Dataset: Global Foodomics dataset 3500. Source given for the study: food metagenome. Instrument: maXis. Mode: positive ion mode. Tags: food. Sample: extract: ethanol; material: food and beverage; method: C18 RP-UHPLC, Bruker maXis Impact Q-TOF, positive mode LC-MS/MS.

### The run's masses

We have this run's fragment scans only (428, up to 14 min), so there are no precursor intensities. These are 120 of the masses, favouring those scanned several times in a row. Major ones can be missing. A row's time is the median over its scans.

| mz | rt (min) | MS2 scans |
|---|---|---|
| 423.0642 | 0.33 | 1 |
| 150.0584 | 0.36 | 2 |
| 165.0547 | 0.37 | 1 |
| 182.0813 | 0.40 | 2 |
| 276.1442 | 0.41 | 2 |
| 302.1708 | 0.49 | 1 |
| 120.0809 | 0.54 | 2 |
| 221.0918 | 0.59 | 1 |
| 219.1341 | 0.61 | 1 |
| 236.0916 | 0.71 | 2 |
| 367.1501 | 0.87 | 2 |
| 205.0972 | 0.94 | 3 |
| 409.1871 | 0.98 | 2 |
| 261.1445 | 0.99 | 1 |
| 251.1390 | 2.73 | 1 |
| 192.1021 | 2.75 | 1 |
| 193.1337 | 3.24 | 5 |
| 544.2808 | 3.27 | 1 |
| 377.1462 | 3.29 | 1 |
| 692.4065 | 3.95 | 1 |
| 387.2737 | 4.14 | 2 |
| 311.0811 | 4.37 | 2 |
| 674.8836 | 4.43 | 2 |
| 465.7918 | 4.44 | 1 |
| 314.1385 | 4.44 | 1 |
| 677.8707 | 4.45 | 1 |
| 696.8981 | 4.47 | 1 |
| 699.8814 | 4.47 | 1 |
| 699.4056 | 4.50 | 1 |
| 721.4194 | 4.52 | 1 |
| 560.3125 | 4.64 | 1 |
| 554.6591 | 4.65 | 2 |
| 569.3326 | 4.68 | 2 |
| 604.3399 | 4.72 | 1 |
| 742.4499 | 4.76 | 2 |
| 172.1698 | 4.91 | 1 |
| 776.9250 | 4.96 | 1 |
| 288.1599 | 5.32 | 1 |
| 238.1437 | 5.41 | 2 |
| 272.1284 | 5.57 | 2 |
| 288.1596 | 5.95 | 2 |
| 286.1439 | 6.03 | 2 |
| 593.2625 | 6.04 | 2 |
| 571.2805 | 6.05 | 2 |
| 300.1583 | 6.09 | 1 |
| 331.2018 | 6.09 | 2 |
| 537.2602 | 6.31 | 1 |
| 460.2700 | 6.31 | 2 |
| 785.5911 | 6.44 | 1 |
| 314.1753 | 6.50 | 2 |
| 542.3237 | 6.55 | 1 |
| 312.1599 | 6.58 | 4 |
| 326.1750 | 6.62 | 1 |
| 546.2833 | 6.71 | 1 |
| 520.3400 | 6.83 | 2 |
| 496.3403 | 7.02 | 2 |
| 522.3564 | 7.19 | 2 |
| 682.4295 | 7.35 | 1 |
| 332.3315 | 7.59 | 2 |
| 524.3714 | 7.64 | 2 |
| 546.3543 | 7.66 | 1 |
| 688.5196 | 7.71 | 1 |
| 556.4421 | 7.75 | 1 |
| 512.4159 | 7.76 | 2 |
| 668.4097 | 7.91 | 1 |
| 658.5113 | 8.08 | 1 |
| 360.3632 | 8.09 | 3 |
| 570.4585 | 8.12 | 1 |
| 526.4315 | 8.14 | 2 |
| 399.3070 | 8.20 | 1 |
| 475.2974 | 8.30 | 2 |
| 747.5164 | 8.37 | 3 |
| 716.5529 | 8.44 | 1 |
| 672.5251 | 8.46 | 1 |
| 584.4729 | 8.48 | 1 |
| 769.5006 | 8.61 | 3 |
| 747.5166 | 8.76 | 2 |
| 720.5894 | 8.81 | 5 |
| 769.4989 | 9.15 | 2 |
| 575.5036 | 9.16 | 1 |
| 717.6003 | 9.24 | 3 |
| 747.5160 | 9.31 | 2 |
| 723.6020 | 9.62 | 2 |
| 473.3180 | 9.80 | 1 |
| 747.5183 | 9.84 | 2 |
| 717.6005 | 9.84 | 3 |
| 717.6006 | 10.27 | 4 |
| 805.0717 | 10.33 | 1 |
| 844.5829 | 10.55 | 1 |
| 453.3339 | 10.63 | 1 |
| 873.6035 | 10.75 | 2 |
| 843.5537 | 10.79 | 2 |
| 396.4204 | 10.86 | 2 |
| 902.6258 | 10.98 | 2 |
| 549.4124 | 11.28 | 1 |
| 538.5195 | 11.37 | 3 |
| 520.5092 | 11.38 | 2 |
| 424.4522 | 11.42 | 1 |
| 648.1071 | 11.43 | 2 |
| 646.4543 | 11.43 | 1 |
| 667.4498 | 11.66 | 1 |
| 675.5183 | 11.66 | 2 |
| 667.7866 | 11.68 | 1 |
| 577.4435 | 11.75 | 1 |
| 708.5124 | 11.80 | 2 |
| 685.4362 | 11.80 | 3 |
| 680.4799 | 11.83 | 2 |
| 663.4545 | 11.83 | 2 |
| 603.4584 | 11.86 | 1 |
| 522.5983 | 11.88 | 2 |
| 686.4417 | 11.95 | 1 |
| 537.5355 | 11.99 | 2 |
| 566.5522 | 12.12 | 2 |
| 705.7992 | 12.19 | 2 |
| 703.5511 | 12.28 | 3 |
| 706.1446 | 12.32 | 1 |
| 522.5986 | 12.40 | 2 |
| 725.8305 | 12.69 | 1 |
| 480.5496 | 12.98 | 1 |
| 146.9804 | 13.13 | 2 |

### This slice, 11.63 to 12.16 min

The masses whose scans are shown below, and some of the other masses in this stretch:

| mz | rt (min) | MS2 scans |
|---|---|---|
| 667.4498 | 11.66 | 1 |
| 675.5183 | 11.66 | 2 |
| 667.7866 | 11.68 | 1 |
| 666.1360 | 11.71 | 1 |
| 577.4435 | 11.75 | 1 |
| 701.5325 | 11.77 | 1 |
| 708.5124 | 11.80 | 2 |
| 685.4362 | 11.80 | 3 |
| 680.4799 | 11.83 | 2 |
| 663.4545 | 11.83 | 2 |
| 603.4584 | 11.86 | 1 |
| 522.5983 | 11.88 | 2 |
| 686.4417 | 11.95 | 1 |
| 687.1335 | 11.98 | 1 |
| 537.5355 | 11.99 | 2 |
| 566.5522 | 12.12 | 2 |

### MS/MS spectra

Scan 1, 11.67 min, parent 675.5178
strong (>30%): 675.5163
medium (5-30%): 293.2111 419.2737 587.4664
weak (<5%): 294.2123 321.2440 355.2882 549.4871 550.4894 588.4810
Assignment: Tentative composition C39H72NaO7+. Confidence 0.50.
Peaks: 293.2111 = C18H29O3+; 321.2440 = C20H33O3+; 675.5163 = C39H72NaO7+ (precursor)

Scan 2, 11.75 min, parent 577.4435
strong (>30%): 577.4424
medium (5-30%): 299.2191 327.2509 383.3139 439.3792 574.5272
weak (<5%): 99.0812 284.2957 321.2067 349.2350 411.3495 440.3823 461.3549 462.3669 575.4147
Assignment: Tentative composition C33H62NaO6+.
Peaks: 99.0812 = C6H11O+; 299.2191 = C15H32NaO4+; 327.2509 = C17H36NaO4+; 349.2350 = C19H34NaO4+; 383.3139 = C21H44NaO4+; 439.3792 = C27H51O4+; 577.4424 = C33H62NaO6+ (precursor)

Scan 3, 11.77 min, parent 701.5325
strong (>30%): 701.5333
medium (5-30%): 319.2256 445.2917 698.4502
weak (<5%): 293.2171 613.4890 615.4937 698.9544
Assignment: Tentative composition C41H74NaO7+.

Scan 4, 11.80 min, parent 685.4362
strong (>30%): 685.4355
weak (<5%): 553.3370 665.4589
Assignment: Tentative composition C42H63NaO4P+. This ion alone may not settle the call.

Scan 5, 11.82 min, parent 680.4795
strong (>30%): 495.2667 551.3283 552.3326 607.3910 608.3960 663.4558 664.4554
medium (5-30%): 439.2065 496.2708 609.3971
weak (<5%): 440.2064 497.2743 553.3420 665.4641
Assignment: Likely Tris(2,4-di-tert-butylphenyl)phosphate, CC(C)(C)c1ccc(OP(=O)(Oc2ccc(C(C)(C)C)cc2C(C)(C)C)Oc2ccc(C(C)(C)C)cc2C(C)(C)C)c(C(C)(C)C)c1 (C42H63O4P, [M+NH4]+). Confidence 0.80. Class: Organic phosphoric acids and derivatives.
Chance of each structure for C42H63O4P [M+NH4]+: Tris(2,4-di-tert-butylphenyl)phosphate, CC(C)(C)c1ccc(OP(=O)(Oc2ccc(C(C)(C)C)cc2C(C)(C)C)Oc2ccc(C(C)(C)C)cc2C(C)(C)C)c(C(C)(C)C)c1 0.80; none of these 0.20
Peaks: 495.2667 = C30H40O4P+; 551.3283 = C34H48O4P+; 607.3910 = C38H56O4P+ (C4H11N lost); 663.4558 = C42H64O4P+ (NH3 lost)

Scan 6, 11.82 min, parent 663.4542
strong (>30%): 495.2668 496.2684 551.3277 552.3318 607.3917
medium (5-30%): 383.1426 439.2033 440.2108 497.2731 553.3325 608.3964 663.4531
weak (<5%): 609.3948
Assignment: Elutes with scan 5, and together they fit one molecule, C42H63O4P, as [M+NH4]+ there and [M+H]+ here. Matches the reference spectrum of Tris(2,4-di-tert-butylphenyl)phosphate. Formula C42H63O4P, ion [M+H]+, structure C(C)(C)(C)c1cc(C(C)(C)C)ccc1OP(=O)(Oc1ccc(C(C)(C)C)cc1C(C)(C)C)Oc1ccc(C(C)(C)C)cc1C(C)(C)C. Belongs to Organic phosphoric acids and derivatives.
Peaks: 439.2033 = C26H32O4P+; 440.2108 = C26H33O4P+•; 495.2668 = C30H40O4P+; 551.3277 = C34H48O4P+; 607.3917 = C38H56O4P+ (C4H8 lost); 663.4531 = C42H64O4P+ (precursor)

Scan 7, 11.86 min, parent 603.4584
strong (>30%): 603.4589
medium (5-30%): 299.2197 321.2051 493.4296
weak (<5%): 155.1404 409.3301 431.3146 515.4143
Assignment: Ion formula C35H64NaO6+; adduct and structure open. Confidence 0.98. Class: Glycerolipids.
Peaks: 299.2197 = C15H32NaO4+; 321.2051 = C17H30NaO4+; 409.3301 = C23H46NaO4+; 431.3146 = C25H44NaO4+; 603.4589 = C35H64NaO6+ (precursor)

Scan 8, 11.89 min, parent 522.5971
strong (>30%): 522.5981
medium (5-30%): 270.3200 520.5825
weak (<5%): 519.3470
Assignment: Ion formula C36H76N+; adduct and structure open.

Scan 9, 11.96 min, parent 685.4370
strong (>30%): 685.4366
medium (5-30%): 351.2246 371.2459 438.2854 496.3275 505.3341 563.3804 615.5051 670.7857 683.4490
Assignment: Comes out with scan 5, and together they fit one molecule, C42H63O4P, as [M+NH4]+ there and [M+Na]+ here. That would make the ion C42H63NaO4P+.

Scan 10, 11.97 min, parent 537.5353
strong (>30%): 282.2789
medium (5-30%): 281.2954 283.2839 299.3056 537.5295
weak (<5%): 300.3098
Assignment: [M+H]+ of C34H68N2O2; a weak lead is N-[2-(hexadecanoylamino)ethyl]hexadecanamide, CCCCCCCCCCCCCCCC(=O)NCCNC(=O)CCCCCCCCCCCCCCC or something close to it. Confidence 0.68. Class: Fatty Acyls.
Peaks: 281.2954 = C18H37N2+; 282.2789 = C18H36NO+; 299.3056 = C18H39N2O+

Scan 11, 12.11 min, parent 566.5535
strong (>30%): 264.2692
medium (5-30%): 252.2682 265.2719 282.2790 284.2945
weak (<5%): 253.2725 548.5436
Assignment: Tentatively the lipid Cer 36:1;O2 (C36H71NO3, [M+H]+). Confidence 0.67.
Peaks: 252.2682 = C17H34N+; 264.2692 = C18H34N+; 282.2790 = C18H36NO+; 284.2945 = C18H38NO+

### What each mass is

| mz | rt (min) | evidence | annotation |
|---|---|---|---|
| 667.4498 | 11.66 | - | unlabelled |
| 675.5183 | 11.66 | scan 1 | tentatively C39H72NaO7+ |
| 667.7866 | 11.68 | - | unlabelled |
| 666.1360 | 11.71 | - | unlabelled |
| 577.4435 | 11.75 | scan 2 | tentatively C33H62NaO6+ |
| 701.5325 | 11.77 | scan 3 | tentatively C41H74NaO7+ |
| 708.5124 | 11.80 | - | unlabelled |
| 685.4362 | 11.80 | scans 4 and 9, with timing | probably [M+Na]+ of the molecule that gives 663.4545 (putatively Tris(2,4-di-tert-butylphenyl)phosphate), usually a lab contaminant |
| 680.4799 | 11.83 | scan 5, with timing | probably [M+NH4]+ of the molecule that gives 663.4545 (putatively Tris(2,4-di-tert-butylphenyl)phosphate), usually a lab contaminant |
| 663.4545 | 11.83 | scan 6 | putatively Tris(2,4-di-tert-butylphenyl)phosphate, C42H63O4P [M+H]+, usually a lab contaminant |
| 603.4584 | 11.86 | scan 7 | C35H64NaO6+ |
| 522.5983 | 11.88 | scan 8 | probably C36H76N+ |
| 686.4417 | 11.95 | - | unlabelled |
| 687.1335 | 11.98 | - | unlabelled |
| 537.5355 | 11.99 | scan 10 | tentatively N-[2-(hexadecanoylamino)ethyl]hexadecanamide or an isomer, C34H68N2O2 [M+H]+, usually a lab contaminant |
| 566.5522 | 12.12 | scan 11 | tentatively Cer 36:1;O2, C36H71NO3 [M+H]+ |

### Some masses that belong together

- At 11.83 min, 3 masses probably come from one molecule, putatively Tris(2,4-di-tert-butylphenyl)phosphate (C42H63O4P), usually a lab contaminant: 663.4545 [M+H]+, 685.4362 [M+Na]+ and 680.4799 [M+NH4]+.